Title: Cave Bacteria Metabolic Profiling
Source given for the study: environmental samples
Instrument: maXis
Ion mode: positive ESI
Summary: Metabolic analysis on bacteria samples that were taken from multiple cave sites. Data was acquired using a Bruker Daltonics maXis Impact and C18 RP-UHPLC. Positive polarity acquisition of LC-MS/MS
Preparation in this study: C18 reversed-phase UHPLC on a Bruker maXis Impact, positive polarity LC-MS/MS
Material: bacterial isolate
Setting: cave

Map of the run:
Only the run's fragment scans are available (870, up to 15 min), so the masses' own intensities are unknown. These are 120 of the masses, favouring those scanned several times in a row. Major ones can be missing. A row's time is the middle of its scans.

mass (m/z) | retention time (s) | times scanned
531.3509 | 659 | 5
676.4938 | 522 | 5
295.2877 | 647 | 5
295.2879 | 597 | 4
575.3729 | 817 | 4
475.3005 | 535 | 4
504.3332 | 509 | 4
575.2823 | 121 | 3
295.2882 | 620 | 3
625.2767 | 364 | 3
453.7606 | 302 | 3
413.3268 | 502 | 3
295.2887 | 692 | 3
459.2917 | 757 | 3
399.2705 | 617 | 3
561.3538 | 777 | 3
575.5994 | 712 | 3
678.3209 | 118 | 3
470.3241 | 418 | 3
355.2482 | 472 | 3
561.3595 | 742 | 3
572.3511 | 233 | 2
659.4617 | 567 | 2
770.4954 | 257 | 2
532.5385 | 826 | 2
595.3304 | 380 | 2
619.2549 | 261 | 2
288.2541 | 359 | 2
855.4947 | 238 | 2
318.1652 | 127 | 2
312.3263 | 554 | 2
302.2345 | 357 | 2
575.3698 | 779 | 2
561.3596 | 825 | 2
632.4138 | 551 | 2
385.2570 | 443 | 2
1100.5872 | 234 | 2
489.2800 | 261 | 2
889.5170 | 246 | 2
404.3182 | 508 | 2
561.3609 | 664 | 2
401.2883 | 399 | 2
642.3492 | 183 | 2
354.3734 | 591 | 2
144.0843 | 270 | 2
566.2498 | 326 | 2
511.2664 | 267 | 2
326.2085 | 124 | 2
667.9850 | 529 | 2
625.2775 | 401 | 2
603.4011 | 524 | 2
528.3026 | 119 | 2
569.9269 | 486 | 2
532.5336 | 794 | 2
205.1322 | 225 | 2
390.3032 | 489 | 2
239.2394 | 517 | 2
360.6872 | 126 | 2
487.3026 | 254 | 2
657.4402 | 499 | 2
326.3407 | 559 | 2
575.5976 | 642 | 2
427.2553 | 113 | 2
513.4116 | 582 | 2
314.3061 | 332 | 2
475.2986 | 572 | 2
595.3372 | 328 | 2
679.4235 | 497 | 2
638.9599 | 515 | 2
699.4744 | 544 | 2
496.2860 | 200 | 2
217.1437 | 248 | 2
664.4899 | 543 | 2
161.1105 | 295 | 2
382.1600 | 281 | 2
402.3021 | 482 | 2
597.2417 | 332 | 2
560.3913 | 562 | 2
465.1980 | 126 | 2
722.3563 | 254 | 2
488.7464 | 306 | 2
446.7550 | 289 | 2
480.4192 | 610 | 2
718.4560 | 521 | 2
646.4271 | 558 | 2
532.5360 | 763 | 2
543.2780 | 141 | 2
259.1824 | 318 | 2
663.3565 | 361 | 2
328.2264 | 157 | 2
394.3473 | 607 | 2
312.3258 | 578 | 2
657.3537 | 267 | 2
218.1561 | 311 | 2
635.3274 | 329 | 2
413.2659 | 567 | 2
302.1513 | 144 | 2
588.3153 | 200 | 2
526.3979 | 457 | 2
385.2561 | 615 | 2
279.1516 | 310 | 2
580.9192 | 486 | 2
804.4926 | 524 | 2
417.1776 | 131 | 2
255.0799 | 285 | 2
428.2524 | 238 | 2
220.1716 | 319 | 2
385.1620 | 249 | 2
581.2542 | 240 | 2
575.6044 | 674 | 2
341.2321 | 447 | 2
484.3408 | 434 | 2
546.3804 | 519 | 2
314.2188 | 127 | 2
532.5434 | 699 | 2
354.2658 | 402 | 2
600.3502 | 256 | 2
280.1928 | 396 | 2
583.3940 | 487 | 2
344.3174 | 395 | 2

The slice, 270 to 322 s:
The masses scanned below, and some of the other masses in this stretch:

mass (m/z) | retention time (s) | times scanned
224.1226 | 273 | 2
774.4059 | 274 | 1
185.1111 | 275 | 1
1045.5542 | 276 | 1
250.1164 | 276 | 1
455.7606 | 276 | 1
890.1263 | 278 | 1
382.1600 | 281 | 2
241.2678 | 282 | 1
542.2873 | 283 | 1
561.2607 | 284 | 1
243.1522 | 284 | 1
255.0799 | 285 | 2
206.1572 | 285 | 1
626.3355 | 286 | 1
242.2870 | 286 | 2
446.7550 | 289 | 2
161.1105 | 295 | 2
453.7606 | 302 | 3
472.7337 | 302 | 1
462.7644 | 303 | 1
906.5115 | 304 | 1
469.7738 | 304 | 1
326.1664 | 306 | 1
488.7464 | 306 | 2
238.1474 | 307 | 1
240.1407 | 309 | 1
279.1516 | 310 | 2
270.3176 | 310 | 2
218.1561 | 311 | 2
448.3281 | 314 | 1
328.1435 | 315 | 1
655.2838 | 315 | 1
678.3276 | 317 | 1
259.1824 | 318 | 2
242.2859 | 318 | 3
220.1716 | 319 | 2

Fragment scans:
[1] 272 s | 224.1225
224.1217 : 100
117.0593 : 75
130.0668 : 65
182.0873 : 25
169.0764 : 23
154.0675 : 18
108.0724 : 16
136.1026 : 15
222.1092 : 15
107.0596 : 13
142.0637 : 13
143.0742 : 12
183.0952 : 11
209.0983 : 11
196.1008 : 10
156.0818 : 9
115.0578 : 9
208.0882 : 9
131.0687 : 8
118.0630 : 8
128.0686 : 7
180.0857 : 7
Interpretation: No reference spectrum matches. Formula candidates: C11H18N3S+ 0.30.

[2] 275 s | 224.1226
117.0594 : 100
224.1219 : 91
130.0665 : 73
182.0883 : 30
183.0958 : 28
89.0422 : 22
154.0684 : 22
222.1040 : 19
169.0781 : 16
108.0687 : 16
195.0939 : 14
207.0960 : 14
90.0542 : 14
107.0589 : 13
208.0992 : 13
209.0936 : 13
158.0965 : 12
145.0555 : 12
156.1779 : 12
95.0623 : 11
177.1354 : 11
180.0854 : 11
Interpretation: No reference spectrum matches. Formula candidates: C11H18N3S+ 0.85. The first would be C11H17N3S as [M+H]+. If C11H18N3S+: fragment formulas: 207.0960 C11H15N2S+, 195.0939 C10H15N2S+, 183.0958 C9H15N2S+, 180.0854 C10H14NS+, 169.0781 C8H13N2S+, 158.0965 C11H12N+, 154.0684 C8H12NS+, 130.0665 C9H8N+, 107.0589 C6H7N2+, 95.0623 C5H7N2+, 89.0422 C4H9S+. Precursor loses NH3 to 207.0960.

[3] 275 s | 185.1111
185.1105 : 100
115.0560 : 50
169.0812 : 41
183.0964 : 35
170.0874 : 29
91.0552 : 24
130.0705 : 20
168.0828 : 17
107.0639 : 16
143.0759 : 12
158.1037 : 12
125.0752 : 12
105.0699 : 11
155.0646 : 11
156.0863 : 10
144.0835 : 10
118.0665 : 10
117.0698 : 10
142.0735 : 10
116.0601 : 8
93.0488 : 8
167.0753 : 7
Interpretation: Ion C9H17N2S+; neutral C9H16N2S, RDBE 3; structure open.
Peak assignments: 91.0552 = C7H7+; 93.0488 = C2H9N2S+; 105.0699 = C8H9+; 107.0639 = C3H11N2S+; 115.0560 = C6H11S+; 130.0705 = C6H12NS+; 144.0835 = C7H14NS+; 155.0646 = C7H11N2S+; 168.0828 = C9H14NS+; 169.0812 = C8H13N2S+; 185.1105 = C9H17N2S+ (precursor)

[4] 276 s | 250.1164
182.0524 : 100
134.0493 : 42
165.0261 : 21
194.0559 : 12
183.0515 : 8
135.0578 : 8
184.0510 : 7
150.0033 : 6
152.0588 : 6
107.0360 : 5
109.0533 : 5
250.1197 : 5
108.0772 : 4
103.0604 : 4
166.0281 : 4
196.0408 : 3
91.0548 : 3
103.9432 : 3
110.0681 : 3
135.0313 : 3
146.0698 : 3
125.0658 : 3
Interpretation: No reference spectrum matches. Formula: undetermined. Precursor loses C4H8 to 194.0559, C5H8 to 182.0524.

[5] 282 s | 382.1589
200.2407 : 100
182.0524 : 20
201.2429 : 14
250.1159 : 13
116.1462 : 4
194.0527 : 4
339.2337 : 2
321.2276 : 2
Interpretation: Tentative composition C16H24N5O4S+. A better scan would help confirm this. Much of the strong signal is not assigned to this ion.

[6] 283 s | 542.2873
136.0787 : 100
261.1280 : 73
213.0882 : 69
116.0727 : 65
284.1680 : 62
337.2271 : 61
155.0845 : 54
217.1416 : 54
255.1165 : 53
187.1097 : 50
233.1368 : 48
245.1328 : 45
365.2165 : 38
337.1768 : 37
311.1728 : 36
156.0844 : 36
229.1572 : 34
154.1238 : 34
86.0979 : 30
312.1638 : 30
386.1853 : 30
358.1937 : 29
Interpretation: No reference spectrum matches. Formula: undetermined. Small ions: 86.0979 C5H12N+. Commonly read as 86.0979 (leucine or isoleucine immonium), though other structures fit.

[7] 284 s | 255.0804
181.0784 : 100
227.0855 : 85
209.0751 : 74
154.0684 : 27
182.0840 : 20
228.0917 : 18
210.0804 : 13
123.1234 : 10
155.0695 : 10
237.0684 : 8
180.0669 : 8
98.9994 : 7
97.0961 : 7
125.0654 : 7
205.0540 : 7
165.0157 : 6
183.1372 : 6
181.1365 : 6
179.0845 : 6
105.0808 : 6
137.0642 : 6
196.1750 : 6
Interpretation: Tentative composition C11H15N2O3S+.
Peak assignments: 98.9994 = C3H3N2S+; 154.0684 = C8H12NS+; 181.0784 = C9H13N2S+; 209.0751 = C10H13N2OS+; 227.0855 = C10H15N2O2S+; 237.0684 = C11H13N2O2S+

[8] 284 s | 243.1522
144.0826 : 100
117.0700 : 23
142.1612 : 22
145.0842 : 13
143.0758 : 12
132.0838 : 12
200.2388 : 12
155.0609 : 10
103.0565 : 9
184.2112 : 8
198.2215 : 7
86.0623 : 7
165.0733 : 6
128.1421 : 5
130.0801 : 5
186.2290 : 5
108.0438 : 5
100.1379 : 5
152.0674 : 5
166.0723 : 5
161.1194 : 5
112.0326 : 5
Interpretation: Ion C15H19N2O+, likely [M+H]+ of C15H18N2O; structure open. A better scan would help confirm this.
Peak assignments: 108.0438 = C6H6NO+; 117.0700 = C9H9+; 144.0826 = C10H10N+; 155.0609 = C10H7N2+

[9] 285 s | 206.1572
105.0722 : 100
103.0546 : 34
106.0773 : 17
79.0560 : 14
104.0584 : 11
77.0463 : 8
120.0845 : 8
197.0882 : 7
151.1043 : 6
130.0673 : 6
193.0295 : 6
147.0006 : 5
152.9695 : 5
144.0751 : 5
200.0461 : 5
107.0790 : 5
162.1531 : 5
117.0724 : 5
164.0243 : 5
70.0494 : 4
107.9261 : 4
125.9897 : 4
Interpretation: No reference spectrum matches. Formula candidates: C10H24NOS+ 0.43. Small ions: 79.0560 C6H7+.

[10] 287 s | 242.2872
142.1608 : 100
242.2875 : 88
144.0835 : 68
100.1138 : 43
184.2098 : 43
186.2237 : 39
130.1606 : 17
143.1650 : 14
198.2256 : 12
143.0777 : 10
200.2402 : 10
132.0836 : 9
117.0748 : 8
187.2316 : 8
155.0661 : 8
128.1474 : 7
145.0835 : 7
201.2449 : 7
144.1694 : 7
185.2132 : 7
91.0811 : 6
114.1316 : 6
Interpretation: The ion is C16H36N+. A better scan would help confirm this.
Peak assignments: 100.1138 = C6H14N+; 130.1606 = C8H20N+; 142.1608 = C9H20N+; 186.2237 = C12H28N+

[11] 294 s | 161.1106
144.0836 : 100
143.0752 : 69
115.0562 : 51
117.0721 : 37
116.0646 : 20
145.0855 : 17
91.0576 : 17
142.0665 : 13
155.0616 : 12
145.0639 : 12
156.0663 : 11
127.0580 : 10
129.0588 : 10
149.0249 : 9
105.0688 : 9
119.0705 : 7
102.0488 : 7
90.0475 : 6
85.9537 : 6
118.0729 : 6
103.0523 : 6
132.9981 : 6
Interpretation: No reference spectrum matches. Formula candidates: C7H17N2S+ 0.73. The first would be C7H16N2S as [M+H]+. If C7H17N2S+: peaks explained: 144.0836 C7H14NS+, 117.0721 C6H13S+, 115.0562 C6H11S+, 91.0576 C4H11S+. Precursor loses NH3 to 144.0836.

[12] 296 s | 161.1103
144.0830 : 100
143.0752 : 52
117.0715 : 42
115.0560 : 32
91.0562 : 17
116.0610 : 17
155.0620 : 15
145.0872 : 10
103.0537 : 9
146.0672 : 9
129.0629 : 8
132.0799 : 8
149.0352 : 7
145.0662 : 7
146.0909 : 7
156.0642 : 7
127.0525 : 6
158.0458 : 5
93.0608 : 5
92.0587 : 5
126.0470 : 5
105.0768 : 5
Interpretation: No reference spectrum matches. Formula candidates: C7H17N2S+ 0.65. The first would be C7H16N2S as [M+H]+. If C7H17N2S+: fragment formulas: 144.0830 C7H14NS+, 117.0715 C6H13S+, 115.0560 C6H11S+, 91.0562 C4H11S+. Precursor loses NH3 to 144.0830.

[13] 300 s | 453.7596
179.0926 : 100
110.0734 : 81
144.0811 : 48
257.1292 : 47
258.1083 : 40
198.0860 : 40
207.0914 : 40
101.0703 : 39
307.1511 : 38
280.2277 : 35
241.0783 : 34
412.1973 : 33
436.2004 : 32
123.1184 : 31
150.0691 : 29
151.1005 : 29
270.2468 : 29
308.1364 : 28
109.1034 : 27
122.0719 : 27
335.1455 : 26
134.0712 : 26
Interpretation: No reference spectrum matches. Formula: undetermined. Small ions: 123.1184 C9H15+, 101.0703 C4H9N2O+.

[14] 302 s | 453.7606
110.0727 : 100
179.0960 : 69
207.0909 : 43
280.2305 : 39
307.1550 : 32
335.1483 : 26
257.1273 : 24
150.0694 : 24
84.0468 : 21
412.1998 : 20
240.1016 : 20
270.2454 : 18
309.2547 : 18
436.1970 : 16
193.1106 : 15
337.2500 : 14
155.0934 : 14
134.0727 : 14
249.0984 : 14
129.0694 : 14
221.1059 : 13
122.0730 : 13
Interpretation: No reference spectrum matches. Formula: undetermined.

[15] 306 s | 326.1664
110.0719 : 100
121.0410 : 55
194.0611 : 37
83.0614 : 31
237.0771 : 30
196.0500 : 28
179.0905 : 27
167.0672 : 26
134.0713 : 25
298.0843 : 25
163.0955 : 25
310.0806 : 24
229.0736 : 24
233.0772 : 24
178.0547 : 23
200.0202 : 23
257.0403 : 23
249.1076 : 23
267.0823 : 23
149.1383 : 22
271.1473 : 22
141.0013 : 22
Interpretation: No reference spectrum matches. Formula: undetermined. Small ions: 149.1383 C5H17N4O+, 83.0614 C4H7N2+.

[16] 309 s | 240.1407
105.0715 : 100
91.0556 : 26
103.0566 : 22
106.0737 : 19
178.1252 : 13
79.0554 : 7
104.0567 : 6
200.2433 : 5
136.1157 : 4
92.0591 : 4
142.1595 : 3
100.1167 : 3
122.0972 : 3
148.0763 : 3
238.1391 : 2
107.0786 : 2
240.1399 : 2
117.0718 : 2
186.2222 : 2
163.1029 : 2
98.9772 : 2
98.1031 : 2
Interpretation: The ion is C16H18NO+. A better scan would help confirm this.
Peak assignments: 79.0554 = C6H7+; 91.0556 = C7H7+; 105.0715 = C8H9+; 240.1399 = C16H18NO+ (precursor)

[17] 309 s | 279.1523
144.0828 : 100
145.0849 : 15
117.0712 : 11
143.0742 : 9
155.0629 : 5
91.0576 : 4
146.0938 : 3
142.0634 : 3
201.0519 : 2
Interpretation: [M+H]+ of C18H18N2O; best candidate, uncertain: N-[2-(1H-indol-3-yl)ethyl]-2-phenylacetamide, O=C(Cc1ccccc1)NCCc1c[nH]c2ccccc12. A better scan would help confirm this.
Ranked candidates for C18H18N2O [M+H]+: 58% N-[2-(1H-indol-3-yl)ethyl]-2-phenylacetamide, O=C(Cc1ccccc1)NCCc1c[nH]c2ccccc12; 42% other
Peak assignments: 117.0712 = C9H9+; 144.0828 = C10H10N+

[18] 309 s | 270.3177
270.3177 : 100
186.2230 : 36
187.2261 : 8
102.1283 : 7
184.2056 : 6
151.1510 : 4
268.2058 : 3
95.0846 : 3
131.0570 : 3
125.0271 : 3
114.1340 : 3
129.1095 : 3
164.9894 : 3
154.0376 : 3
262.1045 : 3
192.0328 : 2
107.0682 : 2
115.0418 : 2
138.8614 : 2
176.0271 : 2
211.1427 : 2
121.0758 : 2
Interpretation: Tentative composition C18H40N+. A better scan would help confirm this.
Peak assignments: 102.1283 = C6H16N+; 184.2056 = C12H26N+; 186.2230 = C12H28N+; 270.3177 = C18H40N+ (precursor)

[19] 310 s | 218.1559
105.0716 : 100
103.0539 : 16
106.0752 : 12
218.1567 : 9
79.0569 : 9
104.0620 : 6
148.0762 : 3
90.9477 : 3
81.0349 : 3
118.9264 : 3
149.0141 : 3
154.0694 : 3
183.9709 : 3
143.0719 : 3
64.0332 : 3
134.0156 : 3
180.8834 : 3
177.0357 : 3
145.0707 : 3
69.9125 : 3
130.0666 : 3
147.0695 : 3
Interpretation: Tentative composition C14H20NO+.
Peak assignments: 103.0539 = C8H7+; 105.0716 = C8H9+; 218.1567 = C14H20NO+ (precursor)

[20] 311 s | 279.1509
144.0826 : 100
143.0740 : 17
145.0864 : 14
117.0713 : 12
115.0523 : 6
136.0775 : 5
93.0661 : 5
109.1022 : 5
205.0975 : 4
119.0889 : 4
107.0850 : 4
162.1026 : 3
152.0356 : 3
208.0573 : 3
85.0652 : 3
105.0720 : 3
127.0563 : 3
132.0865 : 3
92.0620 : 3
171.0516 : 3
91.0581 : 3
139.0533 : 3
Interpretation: [M+H]+ of C18H18N2O; best candidate, uncertain: N-[2-(1H-indol-3-yl)ethyl]-2-phenylacetamide, O=C(Cc1ccccc1)NCCc1c[nH]c2ccccc12. A better scan would help confirm this.
Ranked candidates for C18H18N2O [M+H]+: 58% N-[2-(1H-indol-3-yl)ethyl]-2-phenylacetamide, O=C(Cc1ccccc1)NCCc1c[nH]c2ccccc12; 42% other
Peak assignments: 109.1022 = C8H13+; 117.0713 = C9H9+; 136.0775 = C8H10NO+; 144.0826 = C10H10N+

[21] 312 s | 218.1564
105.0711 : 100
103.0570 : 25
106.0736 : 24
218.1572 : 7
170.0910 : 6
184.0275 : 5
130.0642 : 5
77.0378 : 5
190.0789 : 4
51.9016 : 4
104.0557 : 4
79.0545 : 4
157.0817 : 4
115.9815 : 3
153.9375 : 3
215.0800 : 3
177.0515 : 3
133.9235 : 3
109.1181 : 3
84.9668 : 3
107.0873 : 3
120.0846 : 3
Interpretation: The ion is C14H20NO+. A better scan would help confirm this.
Peak assignments: 77.0378 = C6H5+; 105.0711 = C8H9+; 130.0642 = C9H8N+

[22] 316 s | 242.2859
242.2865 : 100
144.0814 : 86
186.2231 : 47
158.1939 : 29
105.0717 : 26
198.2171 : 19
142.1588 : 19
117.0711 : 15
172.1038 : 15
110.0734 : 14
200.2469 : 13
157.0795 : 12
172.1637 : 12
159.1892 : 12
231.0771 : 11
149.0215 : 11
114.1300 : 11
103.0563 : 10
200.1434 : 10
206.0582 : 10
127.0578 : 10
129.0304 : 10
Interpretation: Tentative composition C16H36N+. A better scan would help confirm this. Much of the strong signal is not assigned to this ion.

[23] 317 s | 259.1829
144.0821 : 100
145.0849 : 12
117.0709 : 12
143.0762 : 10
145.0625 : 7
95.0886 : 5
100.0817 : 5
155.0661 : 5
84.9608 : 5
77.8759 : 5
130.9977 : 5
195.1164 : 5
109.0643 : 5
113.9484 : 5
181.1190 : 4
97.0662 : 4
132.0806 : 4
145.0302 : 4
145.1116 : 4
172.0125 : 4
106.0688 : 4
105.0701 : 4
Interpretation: Tentatively tryptamine-C6:0, CCCCCC(=O)NCCc1c[nH]c2ccccc12 or a related isomer (C16H22N2O, [M+H]+). Likely class: Indoles and derivatives.
Ranked candidates for C16H22N2O [M+H]+: 21% tryptamine-C6:0, CCCCCC(=O)NCCc1c[nH]c2ccccc12; 79% other
Peak assignments: 97.0662 = C6H9O+; 105.0701 = C8H9+; 109.0643 = C7H9O+; 117.0709 = C9H9+; 132.0806 = C9H10N+; 144.0821 = C10H10N+; 195.1164 = C15H15+

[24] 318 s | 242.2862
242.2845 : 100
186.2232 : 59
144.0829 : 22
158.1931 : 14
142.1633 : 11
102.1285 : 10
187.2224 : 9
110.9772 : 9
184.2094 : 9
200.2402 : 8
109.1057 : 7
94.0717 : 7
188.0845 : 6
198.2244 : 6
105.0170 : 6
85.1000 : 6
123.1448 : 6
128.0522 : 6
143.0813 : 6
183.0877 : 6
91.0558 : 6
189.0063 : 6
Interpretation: Tentative composition C16H36N+.

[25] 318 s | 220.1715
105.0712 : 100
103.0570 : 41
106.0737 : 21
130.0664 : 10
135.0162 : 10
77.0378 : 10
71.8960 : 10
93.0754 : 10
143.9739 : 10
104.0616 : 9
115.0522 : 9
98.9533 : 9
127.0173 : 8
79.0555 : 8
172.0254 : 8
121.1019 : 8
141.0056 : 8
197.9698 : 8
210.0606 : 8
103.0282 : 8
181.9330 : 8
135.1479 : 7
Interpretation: Tentative composition C14H22NO+.
Peak assignments: 77.0378 = C6H5+; 79.0555 = C6H7+; 105.0712 = C8H9+; 121.1019 = C9H13+

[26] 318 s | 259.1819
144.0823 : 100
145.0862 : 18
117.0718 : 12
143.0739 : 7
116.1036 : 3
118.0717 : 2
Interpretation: Ion C16H23N2O+, likely [M+H]+ of C16H22N2O; structure open. Likely class: Indoles and derivatives. A better scan would help confirm this.
Ranked candidates for C16H22N2O [M+H]+: 17% tryptamine-C6:0, CCCCCC(=O)NCCc1c[nH]c2ccccc12; 83% other
Peak assignments: 117.0718 = C9H9+; 144.0823 = C10H10N+

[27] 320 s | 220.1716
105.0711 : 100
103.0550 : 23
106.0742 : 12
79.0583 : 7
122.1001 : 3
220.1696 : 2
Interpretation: Tentative composition C14H22NO+. A better scan would help confirm this.
Peak assignments: 103.0550 = C8H7+; 105.0711 = C8H9+; 220.1696 = C14H22NO+ (precursor)

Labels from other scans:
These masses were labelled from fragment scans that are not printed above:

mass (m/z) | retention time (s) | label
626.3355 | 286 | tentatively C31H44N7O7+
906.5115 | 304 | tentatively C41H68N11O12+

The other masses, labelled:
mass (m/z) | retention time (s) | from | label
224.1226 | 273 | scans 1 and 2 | not assigned
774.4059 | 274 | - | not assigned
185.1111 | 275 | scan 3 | C9H17N2S+
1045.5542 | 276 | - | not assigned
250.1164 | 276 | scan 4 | not assigned
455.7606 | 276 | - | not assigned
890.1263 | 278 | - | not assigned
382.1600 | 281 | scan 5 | tentatively C16H24N5O4S+ (the spectrum may be mixed)
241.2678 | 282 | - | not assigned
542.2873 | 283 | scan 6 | not assigned
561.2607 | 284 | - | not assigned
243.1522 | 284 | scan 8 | probably C15H18N2O [M+H]+
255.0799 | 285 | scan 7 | tentatively C11H15N2O3S+
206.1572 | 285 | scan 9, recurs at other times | not assigned (perhaps background, or a peak's tail)
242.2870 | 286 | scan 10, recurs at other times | probably C16H36N+ (perhaps background, or a peak's tail)
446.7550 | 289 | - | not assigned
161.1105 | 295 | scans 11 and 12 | not assigned
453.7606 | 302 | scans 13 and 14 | not assigned
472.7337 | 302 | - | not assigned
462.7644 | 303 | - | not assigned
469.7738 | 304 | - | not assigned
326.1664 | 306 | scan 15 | not assigned
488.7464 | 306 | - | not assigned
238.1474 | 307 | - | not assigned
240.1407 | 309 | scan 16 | probably C16H18NO+
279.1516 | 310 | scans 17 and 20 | tentatively N-[2-(1H-indol-3-yl)ethyl]-2-phenylacetamide, C18H18N2O [M+H]+
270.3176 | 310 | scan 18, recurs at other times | tentatively C18H40N+ (perhaps background, or a peak's tail)
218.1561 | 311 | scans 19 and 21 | tentatively C14H20NO+
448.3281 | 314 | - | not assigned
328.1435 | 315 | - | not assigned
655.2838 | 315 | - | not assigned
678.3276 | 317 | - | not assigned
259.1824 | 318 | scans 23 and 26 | tentatively tryptamine-C6:0 or an isomer, C16H22N2O [M+H]+
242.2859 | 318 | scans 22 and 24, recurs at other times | tentatively C16H36N+ (the spectrum may be mixed) (perhaps background, or a peak's tail)
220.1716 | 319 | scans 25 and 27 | tentatively C14H22NO+